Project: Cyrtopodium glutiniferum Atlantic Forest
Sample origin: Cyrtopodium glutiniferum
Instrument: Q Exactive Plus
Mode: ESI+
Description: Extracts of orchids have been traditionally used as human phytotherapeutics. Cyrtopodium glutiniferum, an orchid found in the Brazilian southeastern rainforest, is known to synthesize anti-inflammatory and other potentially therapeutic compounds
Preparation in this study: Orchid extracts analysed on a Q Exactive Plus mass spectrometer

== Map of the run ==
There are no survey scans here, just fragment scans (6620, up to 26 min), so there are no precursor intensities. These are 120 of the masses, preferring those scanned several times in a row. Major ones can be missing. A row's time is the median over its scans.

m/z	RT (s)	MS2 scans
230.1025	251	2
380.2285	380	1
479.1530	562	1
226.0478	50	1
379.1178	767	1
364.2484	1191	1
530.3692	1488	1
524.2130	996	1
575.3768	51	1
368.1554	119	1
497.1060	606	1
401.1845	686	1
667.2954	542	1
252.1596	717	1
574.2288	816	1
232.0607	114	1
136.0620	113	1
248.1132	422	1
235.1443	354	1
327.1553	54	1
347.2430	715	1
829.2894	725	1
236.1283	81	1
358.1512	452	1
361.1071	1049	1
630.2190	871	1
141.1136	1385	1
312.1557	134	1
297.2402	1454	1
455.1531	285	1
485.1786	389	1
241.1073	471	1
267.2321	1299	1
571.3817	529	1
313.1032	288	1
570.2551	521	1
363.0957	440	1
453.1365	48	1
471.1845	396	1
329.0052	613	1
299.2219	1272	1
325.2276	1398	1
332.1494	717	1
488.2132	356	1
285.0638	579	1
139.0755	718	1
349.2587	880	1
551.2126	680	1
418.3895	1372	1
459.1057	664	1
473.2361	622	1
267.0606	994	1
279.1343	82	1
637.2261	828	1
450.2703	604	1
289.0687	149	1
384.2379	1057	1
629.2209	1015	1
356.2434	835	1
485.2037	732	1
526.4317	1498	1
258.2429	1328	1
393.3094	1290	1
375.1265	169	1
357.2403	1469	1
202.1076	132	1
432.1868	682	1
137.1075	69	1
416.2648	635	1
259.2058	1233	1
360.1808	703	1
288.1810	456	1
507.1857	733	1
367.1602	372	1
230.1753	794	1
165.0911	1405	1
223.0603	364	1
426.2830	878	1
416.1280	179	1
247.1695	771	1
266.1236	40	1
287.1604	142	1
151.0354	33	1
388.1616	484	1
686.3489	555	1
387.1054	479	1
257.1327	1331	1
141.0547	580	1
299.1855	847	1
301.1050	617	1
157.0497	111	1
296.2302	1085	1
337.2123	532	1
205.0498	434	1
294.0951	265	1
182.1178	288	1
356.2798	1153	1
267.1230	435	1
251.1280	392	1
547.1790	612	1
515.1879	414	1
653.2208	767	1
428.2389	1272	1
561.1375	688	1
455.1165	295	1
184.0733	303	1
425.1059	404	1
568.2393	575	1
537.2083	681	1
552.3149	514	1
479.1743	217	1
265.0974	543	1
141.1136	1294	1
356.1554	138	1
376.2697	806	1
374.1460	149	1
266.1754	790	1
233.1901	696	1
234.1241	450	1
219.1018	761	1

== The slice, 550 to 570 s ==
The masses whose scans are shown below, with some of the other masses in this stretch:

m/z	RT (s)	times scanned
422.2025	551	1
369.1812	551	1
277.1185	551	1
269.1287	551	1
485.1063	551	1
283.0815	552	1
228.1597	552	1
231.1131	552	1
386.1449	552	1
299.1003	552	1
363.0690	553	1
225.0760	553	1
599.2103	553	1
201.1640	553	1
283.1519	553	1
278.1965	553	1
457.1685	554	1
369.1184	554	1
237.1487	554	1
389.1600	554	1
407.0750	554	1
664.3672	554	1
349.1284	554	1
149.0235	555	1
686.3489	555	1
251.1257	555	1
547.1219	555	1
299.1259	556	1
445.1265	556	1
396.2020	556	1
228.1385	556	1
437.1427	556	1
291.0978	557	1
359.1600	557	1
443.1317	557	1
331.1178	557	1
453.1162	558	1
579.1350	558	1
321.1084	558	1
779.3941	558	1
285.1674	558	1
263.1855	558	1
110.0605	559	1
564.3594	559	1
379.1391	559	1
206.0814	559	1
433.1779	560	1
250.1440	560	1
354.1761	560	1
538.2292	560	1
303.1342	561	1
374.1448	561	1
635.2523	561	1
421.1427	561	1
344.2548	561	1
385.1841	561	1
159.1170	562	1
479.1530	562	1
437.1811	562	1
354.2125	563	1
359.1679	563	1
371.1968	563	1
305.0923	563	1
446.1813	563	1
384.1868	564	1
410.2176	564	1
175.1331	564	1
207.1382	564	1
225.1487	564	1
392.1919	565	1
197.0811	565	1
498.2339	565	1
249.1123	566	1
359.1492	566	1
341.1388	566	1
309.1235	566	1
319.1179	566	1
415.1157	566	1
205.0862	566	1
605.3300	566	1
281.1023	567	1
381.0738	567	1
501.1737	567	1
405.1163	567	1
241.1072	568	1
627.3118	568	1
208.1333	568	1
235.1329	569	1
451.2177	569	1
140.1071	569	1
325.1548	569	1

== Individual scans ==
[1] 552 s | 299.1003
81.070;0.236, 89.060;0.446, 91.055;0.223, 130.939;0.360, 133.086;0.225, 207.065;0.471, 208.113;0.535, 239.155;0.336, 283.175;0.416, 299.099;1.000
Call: Composition C14H16N2NaO4+; not identified further. This ion alone may not settle the call. Estimated probability 0.93.
Peak assignments:
- 81.070 C6H9+
- 91.055 C7H7+
- 207.065 C11H11O4+ (C3H5N2Na lost)
- 299.099 precursor

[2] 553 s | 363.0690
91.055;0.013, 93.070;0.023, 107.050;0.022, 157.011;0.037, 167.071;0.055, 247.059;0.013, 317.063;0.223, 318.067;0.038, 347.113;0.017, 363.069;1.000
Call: Ion C15H16NaO9+, likely [M+Na]+ of C15H16O9; structure open.

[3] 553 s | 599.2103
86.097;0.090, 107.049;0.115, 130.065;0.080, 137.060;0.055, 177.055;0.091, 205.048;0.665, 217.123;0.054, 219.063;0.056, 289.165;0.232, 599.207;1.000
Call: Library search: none. Formula: undetermined. Fragments with one fitting formula: 130.065 C9H8N+, 107.049 C7H7O+, 86.097 C5H12N+.

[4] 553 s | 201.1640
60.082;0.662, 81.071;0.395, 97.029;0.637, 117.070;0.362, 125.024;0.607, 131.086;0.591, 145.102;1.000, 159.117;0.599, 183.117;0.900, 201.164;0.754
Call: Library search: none. Formula: undetermined. Precursor loses C3H6 to 159.117, C4H8 to 145.102. Fragments with one fitting formula: 159.117 C12H15+, 145.102 C11H13+, 131.086 C10H11+, 117.070 C9H9+, 81.071 C6H9+.

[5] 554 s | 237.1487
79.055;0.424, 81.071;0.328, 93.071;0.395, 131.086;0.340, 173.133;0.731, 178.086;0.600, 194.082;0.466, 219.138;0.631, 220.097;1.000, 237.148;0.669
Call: Ion C14H21O3+, likely [M+H]+ of C14H20O3; structure open. Estimated probability 0.81.
Peak assignments:
- 79.055 C6H7+
- 81.071 C6H9+
- 93.071 C7H9+
- 131.086 C10H11+
- 173.133 C13H17+ (CH2O2 + H2O lost)
- 219.138 C14H19O2+ (H2O lost)
- 237.148 precursor

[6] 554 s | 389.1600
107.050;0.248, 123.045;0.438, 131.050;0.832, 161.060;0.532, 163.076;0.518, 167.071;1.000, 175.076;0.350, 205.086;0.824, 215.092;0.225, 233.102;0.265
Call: [M+H-H2O]+ of C21H26O8; a weak lead is COc1cc(C=CCO)ccc1OC(CO)C(O)c1cc(OC)c(O)c(OC)c1 or something close to it. Estimated probability 0.50.
Peak assignments:
- 107.050 C7H7O+
- 123.045 C7H7O2+
- 131.050 C9H7O+
- 161.060 C10H9O2+
- 163.076 C10H11O2+
- 167.071 C9H11O3+
- 175.076 C11H11O2+
- 205.086 C12H13O3+
- 215.092 C10H15O5+
Candidates for C21H26O8 [M+H-H2O]+, with the chance of each:
- COc1cc(C=CCO)ccc1OC(CO)C(O)c1cc(OC)c(O)c(OC)c1: 0.41
- COc1cc(C(O)C(CO)Oc2c(OC)cc(C=CCO)cc2OC)ccc1O: 0.04
- other: 0.55

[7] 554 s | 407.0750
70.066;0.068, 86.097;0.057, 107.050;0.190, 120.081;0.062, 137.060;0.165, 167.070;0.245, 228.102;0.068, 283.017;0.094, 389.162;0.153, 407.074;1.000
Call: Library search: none. Formula: undetermined. Fragments with one fitting formula: 120.081 C8H10N+, 107.050 C7H7O+, 86.097 C5H12N+, 70.066 C4H8N+. Often a marker: 120.081 (phenylalanine immonium), 86.097 (leucine or isoleucine immonium), 70.066 (proline immonium); isomers are possible.

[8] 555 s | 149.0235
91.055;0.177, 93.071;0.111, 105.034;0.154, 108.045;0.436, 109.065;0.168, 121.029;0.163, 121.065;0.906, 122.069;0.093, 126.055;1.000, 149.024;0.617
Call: Composition C8H5O3+; not identified further. Possibly formed in the source. Some main peaks are unassigned, so the spectrum may be mixed.

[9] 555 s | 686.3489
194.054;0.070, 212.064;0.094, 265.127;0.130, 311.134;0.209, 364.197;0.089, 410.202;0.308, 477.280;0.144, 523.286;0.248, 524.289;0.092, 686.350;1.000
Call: Ion C31H49N7NaO9+, likely [M+Na]+ of C31H49N7O9; structure open. Estimated probability 0.82.
Peak assignments:
- 194.054 C6H9N3NaO3+
- 311.134 C11H20N4NaO5+
- 477.280 C20H42N2NaO9+
- 523.286 C22H40N6NaO7+
- 686.350 precursor

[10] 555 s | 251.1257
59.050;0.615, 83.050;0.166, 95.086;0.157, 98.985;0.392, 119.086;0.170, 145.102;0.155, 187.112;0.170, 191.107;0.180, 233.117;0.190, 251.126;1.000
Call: Ion C12H20NaO4+, likely [M+Na]+ of C12H20O4; structure open. This ion alone may not settle the call. Estimated probability 0.73.
Peak assignments:
- 59.050 C3H7O+
- 83.050 C5H7O+
- 95.086 C7H11+
- 119.086 C9H11+
- 145.102 C11H13+
- 191.107 C12H15O2+
- 251.126 precursor

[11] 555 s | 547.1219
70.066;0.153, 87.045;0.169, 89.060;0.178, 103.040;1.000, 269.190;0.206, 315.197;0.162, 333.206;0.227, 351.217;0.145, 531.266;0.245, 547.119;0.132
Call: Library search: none. Formula: undetermined. Fragments with one fitting formula: 103.040 C4H7O3+, 89.060 C4H9O2+, 87.045 C4H7O2+, 70.066 C4H8N+. Often a marker: 89.060 (polyethylene glycol unit), 70.066 (proline immonium); isomers are possible.

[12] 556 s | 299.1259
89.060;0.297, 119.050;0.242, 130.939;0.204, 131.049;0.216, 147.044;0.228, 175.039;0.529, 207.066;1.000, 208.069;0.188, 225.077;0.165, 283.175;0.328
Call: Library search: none. Formula: undetermined. Fragments with one fitting formula: 89.060 C4H9O2+. Often a marker: 89.060 (polyethylene glycol unit); isomers are possible.

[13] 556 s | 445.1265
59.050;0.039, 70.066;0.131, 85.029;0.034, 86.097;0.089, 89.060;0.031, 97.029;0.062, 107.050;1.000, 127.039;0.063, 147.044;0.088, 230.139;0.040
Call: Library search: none. Formula: undetermined. Fragments with one fitting formula: 107.050 C7H7O+, 97.029 C5H5O2+, 86.097 C5H12N+.

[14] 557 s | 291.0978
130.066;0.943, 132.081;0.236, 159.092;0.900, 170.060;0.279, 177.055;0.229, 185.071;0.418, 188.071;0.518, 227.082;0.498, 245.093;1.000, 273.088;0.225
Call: Tentatively Malonyltryptophan, O=C(O)CC(=O)NC(Cc1c[nH]c2ccccc12)C(=O)O (C14H14N2O5, [M+H]+). Estimated probability 0.57. Likely class: Carboxylic acids and derivatives.
Peak assignments:
- 130.066 C9H8N+
- 132.081 C9H10N+
- 159.092 C10H11N2+
- 170.060 C11H8NO+
- 177.055 C10H9O3+
- 185.071 C11H9N2O+
- 188.071 C11H10NO2+
- 227.082 C13H11N2O2+ (CH2O2 + H2O lost)
- 245.093 C13H13N2O3+ (CH2O2 lost)
- 273.088 C14H13N2O4+ (H2O lost)
Candidates for C14H14N2O5 [M+H]+, with the chance of each:
- Malonyltryptophan, O=C(O)CC(=O)NC(Cc1c[nH]c2ccccc12)C(=O)O: 0.57
- other: 0.43

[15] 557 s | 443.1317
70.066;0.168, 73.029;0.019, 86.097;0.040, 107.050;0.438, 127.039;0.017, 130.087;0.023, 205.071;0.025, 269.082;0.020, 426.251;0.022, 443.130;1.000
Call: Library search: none. Formula: undetermined. Fragments with one fitting formula: 130.087 C6H12NO2+, 107.050 C7H7O+, 86.097 C5H12N+, 70.066 C4H8N+. Often a marker: 70.066 (proline immonium); isomers are possible.

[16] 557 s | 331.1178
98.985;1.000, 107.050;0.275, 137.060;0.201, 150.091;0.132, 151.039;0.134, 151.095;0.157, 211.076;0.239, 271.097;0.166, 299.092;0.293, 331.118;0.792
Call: Tentative composition C18H19O6+.

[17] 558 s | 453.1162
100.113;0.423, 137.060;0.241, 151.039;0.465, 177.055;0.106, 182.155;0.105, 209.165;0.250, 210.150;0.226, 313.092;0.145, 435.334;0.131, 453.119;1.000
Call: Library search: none. Formula: undetermined. Fragments with one fitting formula: 151.039 C8H7O3+, 137.060 C8H9O2+, 100.113 C6H14N+.

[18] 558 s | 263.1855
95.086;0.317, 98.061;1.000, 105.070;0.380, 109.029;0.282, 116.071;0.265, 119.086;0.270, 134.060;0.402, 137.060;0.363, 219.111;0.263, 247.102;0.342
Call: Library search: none. Formula: undetermined. Fragments with one fitting formula: 134.060 C8H8NO+, 119.086 C9H11+, 98.061 C5H8NO+.

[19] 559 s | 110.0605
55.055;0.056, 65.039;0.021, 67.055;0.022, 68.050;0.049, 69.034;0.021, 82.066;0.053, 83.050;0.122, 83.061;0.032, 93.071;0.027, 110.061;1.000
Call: Ion C6H8NO+, likely [M+H]+ of C6H7NO; structure open. Estimated probability 0.71.
Peak assignments:
- 55.055 C4H7+ (C2HNO lost)
- 65.039 C5H5+ (CH3NO lost)
- 67.055 C5H7+ (HNCO lost)
- 68.050 C4H6N+ (C2H2O lost)
- 69.034 C4H5O+ (C2H3N lost)
- 82.066 C5H8N+ (CO lost)
- 83.050 C5H7O+ (HCN lost)
- 110.061 precursor

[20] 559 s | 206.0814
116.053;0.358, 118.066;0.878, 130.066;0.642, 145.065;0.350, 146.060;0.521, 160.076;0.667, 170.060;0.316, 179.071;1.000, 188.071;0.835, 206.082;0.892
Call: [M+H]+ of C11H11NO3, probably Indolelactic acid, O=C(O)C(O)Cc1c[nH]c2ccccc12. Estimated probability 0.77.
Peak assignments:
- 118.066 C8H8N+ (*c1c[nH]c2ccccc12)
- 130.066 C9H8N+ indolylmethyl (quinolinium)
- 145.065 C10H9O+ (CH3NO2 lost)
- 146.060 C9H8NO+ (C2H4O2 lost)
- 160.076 C10H10NO+ (CH2O2 lost)
- 170.060 C11H8NO+ (2 H2O lost)
- 179.071 C10H11O3+ (HCN lost)
- 188.071 C11H10NO2+ (H2O lost)
- 206.082 precursor
Candidates for C11H11NO3 [M+H]+, with the chance of each:
- Indolelactic acid, O=C(O)C(O)Cc1c[nH]c2ccccc12: 0.77
- other: 0.23

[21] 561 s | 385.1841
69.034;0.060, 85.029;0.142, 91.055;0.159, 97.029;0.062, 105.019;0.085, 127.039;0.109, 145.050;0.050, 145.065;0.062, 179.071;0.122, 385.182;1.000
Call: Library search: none. Formula: undetermined. Fragments with one fitting formula: 127.039 C6H7O3+, 105.019 C3H5O4+, 97.029 C5H5O2+, 91.055 C7H7+, 85.029 C4H5O2+, 69.034 C4H5O+. Often a marker: 91.055 (benzyl or tropylium); isomers are possible.

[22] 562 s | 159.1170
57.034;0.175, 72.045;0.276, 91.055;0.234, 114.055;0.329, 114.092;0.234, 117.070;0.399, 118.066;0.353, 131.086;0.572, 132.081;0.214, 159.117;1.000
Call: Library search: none. Formula: undetermined. Precursor loses C2H4 to 131.086, C3H6 to 117.070, C5H8 to 91.055. Fragments with one fitting formula: 131.086 C10H11+, 117.070 C9H9+, 91.055 C7H7+. Often a marker: 91.055 (benzyl or tropylium); isomers are possible.

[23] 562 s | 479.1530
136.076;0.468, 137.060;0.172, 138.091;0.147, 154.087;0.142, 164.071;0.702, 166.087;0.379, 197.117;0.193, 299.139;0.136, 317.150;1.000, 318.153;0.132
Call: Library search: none. Formula: undetermined. Fragments with one fitting formula: 154.087 C8H12NO2+, 136.076 C8H10NO+. Often a marker: 136.076 (tyrosine immonium); isomers are possible.

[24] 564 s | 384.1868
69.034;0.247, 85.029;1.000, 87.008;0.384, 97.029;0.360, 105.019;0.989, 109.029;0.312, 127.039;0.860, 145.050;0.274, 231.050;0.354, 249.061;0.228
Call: Ion C15H30NO10+, likely [M+NH4]+ of C15H26O10; structure open. Estimated probability 0.98. Likely class: Organooxygen compounds.
Peak assignments:
- 69.034 C4H5O+
- 85.029 C4H5O2+
- 87.008 C3H3O3+
- 97.029 C5H5O2+
- 105.019 C3H5O4+
- 109.029 C6H5O2+
- 127.039 C6H7O3+
- 145.050 C6H9O4+
Candidates for C15H26O10 [M+NH4]+, with the chance of each:
- CCCCOCCOC1OC(COC(=O)CC(=O)O)C(O)C(O)C1O (in silico): 0.19
- other: 0.81

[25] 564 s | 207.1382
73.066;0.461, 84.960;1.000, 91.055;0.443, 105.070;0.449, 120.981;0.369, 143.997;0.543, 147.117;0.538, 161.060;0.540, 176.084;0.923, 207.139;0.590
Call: Composition C13H19O2+; not identified further. Estimated probability 0.99.
Peak assignments:
- 73.066 C4H9O+
- 91.055 C7H7+
- 105.070 C8H9+
- 147.117 C11H15+ (C2H4O2 lost)
- 207.139 precursor

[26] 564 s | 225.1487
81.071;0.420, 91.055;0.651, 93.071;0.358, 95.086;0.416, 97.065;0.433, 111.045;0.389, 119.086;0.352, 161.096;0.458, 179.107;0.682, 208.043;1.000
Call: Composition C13H21O3+; not identified further. Estimated probability 1.00.
Peak assignments:
- 81.071 C6H9+
- 91.055 C7H7+
- 93.071 C7H9+
- 95.086 C7H11+
- 97.065 C6H9O+
- 111.045 C6H7O2+
- 119.086 C9H11+
- 161.096 C11H13O+
- 179.107 C11H15O2+ (C2H6O lost)
Candidates for C13H20O3 [M+H]+, with the chance of each:
- Methyl jasmonate, CCC=CCC1C(=O)CCC1CC(=O)OC: 0.25
- 9-Ethoxy-10-oxatricyclo[7.2.1.0(1,6)]dodecan-11-one, CCOC12CCC3CCCCC3(C1)C(=O)O2: 0.03
- other: 0.72

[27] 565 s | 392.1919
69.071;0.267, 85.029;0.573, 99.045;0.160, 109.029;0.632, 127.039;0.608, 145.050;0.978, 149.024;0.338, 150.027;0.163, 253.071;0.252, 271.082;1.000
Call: Ion C17H30NO9+, likely [M+NH4]+ of C17H26O9; structure open. Estimated probability 0.96.
Peak assignments:
- 69.071 C5H9+
- 85.029 C4H5O2+
- 99.045 C5H7O2+
- 109.029 C6H5O2+
- 127.039 C6H7O3+
- 145.050 C6H9O4+
- 149.024 C8H5O3+

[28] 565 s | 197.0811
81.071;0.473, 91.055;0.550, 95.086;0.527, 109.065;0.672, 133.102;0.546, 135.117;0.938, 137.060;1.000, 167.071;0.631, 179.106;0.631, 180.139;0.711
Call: Composition C10H13O4+; not identified further. Estimated probability 1.00.
Peak assignments:
- 81.071 C6H9+
- 91.055 C7H7+
- 95.086 C7H11+
- 109.065 C7H9O+ (C3H4O3 lost)
- 137.060 C8H9O2+ (C2H4O2 lost)
- 167.071 C9H11O3+ (CH2O lost)

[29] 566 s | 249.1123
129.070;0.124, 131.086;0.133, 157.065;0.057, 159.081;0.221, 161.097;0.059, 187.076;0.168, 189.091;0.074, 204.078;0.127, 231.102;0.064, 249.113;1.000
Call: Composition C14H17O4+; not identified further. Estimated probability 1.00.
Peak assignments:
- 129.070 C10H9+
- 131.086 C10H11+
- 157.065 C11H9O+ (C3H8O3 lost)
- 159.081 C11H11O+ (C3H6O3 lost)
- 161.097 C11H13O+ (C3H4O3 lost)
- 187.076 C12H11O2+ (C2H6O2 lost)
- 189.091 C12H13O2+ (C2H4O2 lost)
- 204.078 C12H12O3+•
- 231.102 C14H15O3+ (H2O lost)
- 249.113 precursor

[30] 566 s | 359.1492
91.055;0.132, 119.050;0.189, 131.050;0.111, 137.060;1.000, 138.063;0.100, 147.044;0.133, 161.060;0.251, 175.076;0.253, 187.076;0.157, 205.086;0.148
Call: Tentatively COc1cc(C(O)C(CO)Oc2ccc(C=CCO)cc2OC)ccc1O (C20H24O7, [M+H-H2O]+). Estimated probability 0.59.
Peak assignments:
- 91.055 C7H7+
- 119.050 C8H7O+
- 131.050 C9H7O+
- 137.060 C8H9O2+
- 147.044 C9H7O2+
- 161.060 C10H9O2+
- 175.076 C11H11O2+
- 187.076 C12H11O2+
- 205.086 C12H13O3+
Candidates for C20H24O7 [M+H-H2O]+, with the chance of each:
- COc1cc(C(O)C(CO)Oc2ccc(C=CCO)cc2OC)ccc1O: 0.59
- other: 0.41

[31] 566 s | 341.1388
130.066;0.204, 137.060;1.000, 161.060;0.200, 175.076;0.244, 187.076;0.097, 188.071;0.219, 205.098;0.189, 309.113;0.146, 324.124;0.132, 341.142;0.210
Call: Appears at about the same time as scan 30, and together they fit one molecule, C20H24O7, as [M+H-H2O]+ there and [M+H-2H2O]+ here. That would make the ion C20H21O5+.
Peak assignments:
- 137.060 C8H9O2+
- 161.060 C10H9O2+
- 175.076 C11H11O2+
- 187.076 C12H11O2+
- 309.113 C19H17O4+ (CH4O lost)
- 341.142 precursor

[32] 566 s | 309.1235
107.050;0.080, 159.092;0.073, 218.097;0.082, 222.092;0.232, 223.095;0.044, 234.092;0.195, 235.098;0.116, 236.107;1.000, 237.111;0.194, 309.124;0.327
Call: Neutral formula C18H16N2O3 ([M+H]+); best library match 1-(4-hydroxyphenyl)-2,3,4,9-tetrahydro-1H-beta-carboline-3-carboxylic acid, SMILES O=C(O)C1Cc2c([nH]c3ccccc23)C(c2ccc(O)cc2)N1. Belongs to Alkaloids and derivatives > Harmala alkaloids.
Peak assignments:
- 107.050 C7H7O+
- 159.092 C10H11N2+ tryptophan immonium
- 218.097 C16H12N+ (C2H5NO3 lost)
- 222.092 C15H12NO+ (C3H5NO2 lost)
- 234.092 C16H12NO+ (C2H5NO2 lost)
- 236.107 C16H14NO+ (C2H3NO2 lost)
- 309.124 precursor

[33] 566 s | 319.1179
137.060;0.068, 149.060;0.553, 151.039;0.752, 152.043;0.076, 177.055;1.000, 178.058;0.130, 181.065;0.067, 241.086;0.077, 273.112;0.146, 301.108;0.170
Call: Ion C17H19O6+, likely [M+H]+ of C17H18O6; structure open. Estimated probability 0.98.
Peak assignments:
- 137.060 C8H9O2+
- 149.060 C9H9O2+
- 151.039 C8H7O3+
- 177.055 C10H9O3+
- 181.065 C13H9O+
- 241.086 C15H13O3+ (C2H6O3 lost)
- 301.108 C17H17O5+ (H2O lost)
Candidates for C17H18O6 [M+H]+, with the chance of each:
- COc1cc(C(=O)C(CO)c2ccc(O)c(OC)c2)ccc1O: 0.41
- Erone, COc1cc(C(=O)C(CO)Oc2ccccc2OC)ccc1O: 0.18
- COc1ccc(C(=O)C(O)Cc2ccc(O)c(OC)c2)c(O)c1: 0.07
- COc1ccc(O)c(C(=O)C(CO)c2ccc(OC)c(O)c2)c1: 0.04
- other: 0.30

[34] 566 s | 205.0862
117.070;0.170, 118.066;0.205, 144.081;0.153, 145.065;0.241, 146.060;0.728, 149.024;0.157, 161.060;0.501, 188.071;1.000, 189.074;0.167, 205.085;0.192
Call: Tentative composition C12H13O3+. Some main peaks are unassigned, so the spectrum may be mixed.

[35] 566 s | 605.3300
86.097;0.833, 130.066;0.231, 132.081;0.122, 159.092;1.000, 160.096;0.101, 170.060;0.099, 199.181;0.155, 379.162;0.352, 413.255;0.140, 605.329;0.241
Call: Ion C29H45N6O8+, likely [M+H]+ of C29H44N6O8; structure open. Estimated probability 1.00. Likely class: Polypeptides.
Peak assignments:
- 86.097 C5H12N+
- 130.066 C9H8N+
- 132.081 C9H10N+
- 159.092 C10H11N2+
- 170.060 C11H8NO+
- 199.181 C11H23N2O+
- 379.162 C17H23N4O6+
- 413.255 C22H37O7+
- 605.329 precursor

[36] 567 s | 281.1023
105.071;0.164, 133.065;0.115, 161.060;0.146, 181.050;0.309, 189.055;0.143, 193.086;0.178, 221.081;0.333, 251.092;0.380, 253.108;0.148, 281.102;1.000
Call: Composition C14H17O6+; not identified further. Estimated probability 0.99.
Peak assignments:
- 105.071 C8H9+
- 133.065 C9H9O+
- 161.060 C10H9O2+
- 181.050 C9H9O4+
- 189.055 C11H9O3+ (C3H8O3 lost)
- 193.086 C11H13O3+ (C3H4O3 lost)
- 221.081 C12H13O4+ (C2H4O2 lost)
- 251.092 C13H15O5+ (CH2O lost)
- 253.108 C13H17O5+ (CO lost)
- 281.102 precursor
Candidates for C14H16O6 [M+H]+, with the chance of each:
- COC(=O)C1=C2COCC2C2=C(COC2)C1C(=O)OC: 0.06
- Zhepeiresinol, COc1cc(C2OCC3C(=O)OCC32)cc(OC)c1O: 0.05
- other: 0.89

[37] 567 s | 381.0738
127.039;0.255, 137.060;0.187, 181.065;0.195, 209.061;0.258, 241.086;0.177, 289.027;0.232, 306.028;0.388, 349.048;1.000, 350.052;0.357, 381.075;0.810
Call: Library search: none. Formula: undetermined. Precursor loses CH4O to 349.048. Fragments with one fitting formula: 127.039 C6H7O3+.

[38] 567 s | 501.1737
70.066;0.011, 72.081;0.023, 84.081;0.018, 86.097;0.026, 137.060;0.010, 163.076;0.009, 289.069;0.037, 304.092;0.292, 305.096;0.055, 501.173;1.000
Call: Tentative composition C24H30NaO10+. Estimated probability 0.53.
Peak assignments:
- 289.069 C13H14NaO6+
- 304.092 C14H17NaO6+•
- 501.173 precursor

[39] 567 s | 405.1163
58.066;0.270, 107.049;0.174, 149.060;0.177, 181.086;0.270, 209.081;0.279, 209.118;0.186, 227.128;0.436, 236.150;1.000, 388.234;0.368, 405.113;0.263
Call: Appears at about the same time as scan 24, and the two masses fit one molecule, C15H26O10, as [M+NH4]+ there and [M+K]+ here. Without that clue: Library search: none. Formula: undetermined. Fragments with one fitting formula: 107.049 C7H7O+.

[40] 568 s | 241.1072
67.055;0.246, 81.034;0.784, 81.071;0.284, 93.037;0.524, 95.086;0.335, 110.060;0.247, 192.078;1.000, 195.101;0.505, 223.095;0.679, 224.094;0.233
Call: Composition C12H17O5+; not identified further. Estimated probability 0.98.
Peak assignments:
- 67.055 C5H7+
- 81.034 C5H5O+
- 81.071 C6H9+
- 95.086 C7H11+
- 192.078 C11H12O3+•

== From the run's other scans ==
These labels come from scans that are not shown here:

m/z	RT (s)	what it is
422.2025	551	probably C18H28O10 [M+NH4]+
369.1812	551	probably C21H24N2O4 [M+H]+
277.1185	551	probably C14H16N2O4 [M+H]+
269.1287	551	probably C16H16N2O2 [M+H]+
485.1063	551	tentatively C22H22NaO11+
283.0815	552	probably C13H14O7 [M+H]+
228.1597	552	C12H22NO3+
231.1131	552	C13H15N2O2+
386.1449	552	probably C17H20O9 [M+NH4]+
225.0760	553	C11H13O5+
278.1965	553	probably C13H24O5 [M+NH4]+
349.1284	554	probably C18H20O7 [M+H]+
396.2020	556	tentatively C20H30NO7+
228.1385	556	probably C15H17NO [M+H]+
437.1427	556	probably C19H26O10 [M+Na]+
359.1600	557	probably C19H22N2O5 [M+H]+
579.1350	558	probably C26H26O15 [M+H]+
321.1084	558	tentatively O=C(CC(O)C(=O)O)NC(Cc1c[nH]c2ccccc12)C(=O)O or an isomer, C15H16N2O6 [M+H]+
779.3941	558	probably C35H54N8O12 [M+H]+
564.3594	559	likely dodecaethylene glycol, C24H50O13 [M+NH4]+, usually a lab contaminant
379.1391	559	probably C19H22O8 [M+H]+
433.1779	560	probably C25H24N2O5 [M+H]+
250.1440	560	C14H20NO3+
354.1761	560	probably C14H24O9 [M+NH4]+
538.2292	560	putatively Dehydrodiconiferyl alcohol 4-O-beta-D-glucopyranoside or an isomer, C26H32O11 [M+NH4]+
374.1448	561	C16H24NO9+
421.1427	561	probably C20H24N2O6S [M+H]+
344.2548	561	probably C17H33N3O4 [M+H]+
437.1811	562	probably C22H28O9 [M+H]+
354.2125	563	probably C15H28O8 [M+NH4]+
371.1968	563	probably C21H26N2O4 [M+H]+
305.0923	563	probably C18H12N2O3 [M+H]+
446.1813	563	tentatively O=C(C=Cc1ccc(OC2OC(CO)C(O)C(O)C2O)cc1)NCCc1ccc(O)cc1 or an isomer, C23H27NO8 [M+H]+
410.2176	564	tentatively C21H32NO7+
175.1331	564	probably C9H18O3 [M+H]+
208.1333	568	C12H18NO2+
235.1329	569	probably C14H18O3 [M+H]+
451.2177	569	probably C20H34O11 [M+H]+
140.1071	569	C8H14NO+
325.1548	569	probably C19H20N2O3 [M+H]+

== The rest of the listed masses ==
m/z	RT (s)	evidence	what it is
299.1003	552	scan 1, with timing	probably [M+Na]+ of the molecule that gives 277.1185 (C14H16N2O4)
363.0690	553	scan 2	probably C15H16O9 [M+Na]+
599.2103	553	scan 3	not assigned
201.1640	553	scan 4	not assigned
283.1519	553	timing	probably [M+Na]+ of the molecule that gives 278.1965 (C13H24O5)
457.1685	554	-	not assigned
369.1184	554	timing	probably [M+H]+ of the molecule that gives 386.1449 (C17H20O9)
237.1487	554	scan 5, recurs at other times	probably C14H20O3 [M+H]+ (perhaps background, or a peak's tail)
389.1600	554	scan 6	tentatively COc1cc(C=CCO)ccc1OC(CO)C(O)c1cc(OC)c(O)c(OC)c1 or an isomer, C21H26O8 [M+H-H2O]+
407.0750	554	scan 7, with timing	probably [M+K]+ of the molecule that gives 386.1449 (C17H20O9)
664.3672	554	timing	probably [M+H]+ of the molecule that gives 686.3489 (C31H49N7O9)
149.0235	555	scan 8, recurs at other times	probably C8H5O3+ (the spectrum may be mixed) (perhaps background, or a peak's tail)
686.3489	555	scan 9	probably C31H49N7O9 [M+Na]+
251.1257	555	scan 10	probably C12H20O4 [M+Na]+
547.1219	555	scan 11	not assigned
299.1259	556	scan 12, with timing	probably [M+K]+ of the molecule that gives 278.1965 (C13H24O5)
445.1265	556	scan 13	not assigned
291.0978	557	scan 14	tentatively Malonyltryptophan, C14H14N2O5 [M+H]+
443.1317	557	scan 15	not assigned
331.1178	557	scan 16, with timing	probably [M+H-H2O]+ of the molecule that gives 349.1284 (C18H20O7)
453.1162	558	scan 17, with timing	probably [M+K]+ of the molecule that gives 437.1427 (C19H26O10)
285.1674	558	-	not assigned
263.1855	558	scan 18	not assigned
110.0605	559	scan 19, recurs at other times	probably C6H7NO [M+H]+ (perhaps background, or a peak's tail)
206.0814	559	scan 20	likely Indolelactic acid, C11H11NO3 [M+H]+
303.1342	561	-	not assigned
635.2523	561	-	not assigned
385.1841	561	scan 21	not assigned
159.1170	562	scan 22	not assigned
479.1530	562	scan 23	not assigned
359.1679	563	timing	probably [M+Na]+ of the molecule that gives 354.2125 (C15H28O8)
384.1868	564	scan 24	probably C15H26O10 [M+NH4]+
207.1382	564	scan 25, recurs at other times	C13H19O2+ (perhaps background, or a peak's tail)
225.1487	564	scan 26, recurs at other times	C13H21O3+ (perhaps background, or a peak's tail)
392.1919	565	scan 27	probably C17H26O9 [M+NH4]+
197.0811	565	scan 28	C10H13O4+
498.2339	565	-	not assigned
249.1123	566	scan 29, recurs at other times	C14H17O4+ (perhaps background, or a peak's tail)
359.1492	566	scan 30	tentatively COc1cc(C(O)C(CO)Oc2ccc(C=CCO)cc2OC)ccc1O, C20H24O7 [M+H-H2O]+
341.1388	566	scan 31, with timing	probably [M+H-2H2O]+ of the molecule that gives 359.1492 (tentatively COc1cc(C(O)C(CO)Oc2ccc(C=CCO)cc2OC)ccc1O)
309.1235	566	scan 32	putatively 1-(4-hydroxyphenyl)-2,3,4,9-tetrahydro-1H-beta-carboline-3-carboxylic acid, C18H16N2O3 [M+H]+
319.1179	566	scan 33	probably C17H18O6 [M+H]+
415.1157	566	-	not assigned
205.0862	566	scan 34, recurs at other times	tentatively C12H13O3+ (the spectrum may be mixed) (perhaps background, or a peak's tail)
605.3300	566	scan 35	probably C29H44N6O8 [M+H]+
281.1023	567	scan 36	C14H17O6+
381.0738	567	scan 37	not assigned
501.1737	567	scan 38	tentatively C24H30NaO10+
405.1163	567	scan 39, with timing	probably [M+K]+ of the molecule that gives 384.1868 (C15H26O10)
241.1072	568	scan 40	C12H17O5+
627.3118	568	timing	probably [M+Na]+ of the molecule that gives 605.3300 (C29H44N6O8)

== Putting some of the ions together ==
- At 551 s, 2 masses probably come from one molecule, C14H16N2O4: 277.1185 [M+H]+ and 299.1003 [M+Na]+.
- At 552 s, 3 masses probably come from one molecule, C17H20O9: 386.1449 [M+NH4]+, 369.1184 [M+H]+ and 407.0750 [M+K]+.
- At 553 s, 3 masses probably come from one molecule, C13H24O5: 278.1965 [M+NH4]+, 283.1519 [M+Na]+ and 299.1259 [M+K]+.
- At 554 s, 2 masses probably come from one molecule, C18H20O7: 349.1284 [M+H]+ and 331.1178 [M+H-H2O]+.
- At 555 s, 2 masses probably come from one molecule, C31H49N7O9: 686.3489 [M+Na]+ and 664.3672 [M+H]+.
- At 556 s, 2 masses probably come from one molecule, C19H26O10: 437.1427 [M+Na]+ and 453.1162 [M+K]+.
- At 563 s, 2 masses probably come from one molecule, C15H28O8: 354.2125 [M+NH4]+ and 359.1679 [M+Na]+.
- At 564 s, 2 masses probably come from one molecule, C15H26O10: 384.1868 [M+NH4]+ and 405.1163 [M+K]+.
- At 566 s, 2 masses probably come from one molecule, tentatively COc1cc(C(O)C(CO)Oc2ccc(C=CCO)cc2OC)ccc1O (C20H24O7): 359.1492 [M+H-H2O]+ and 341.1388 [M+H-2H2O]+.
- At 566 s, 2 masses probably come from one molecule, C29H44N6O8: 605.3300 [M+H]+ and 627.3118 [M+Na]+.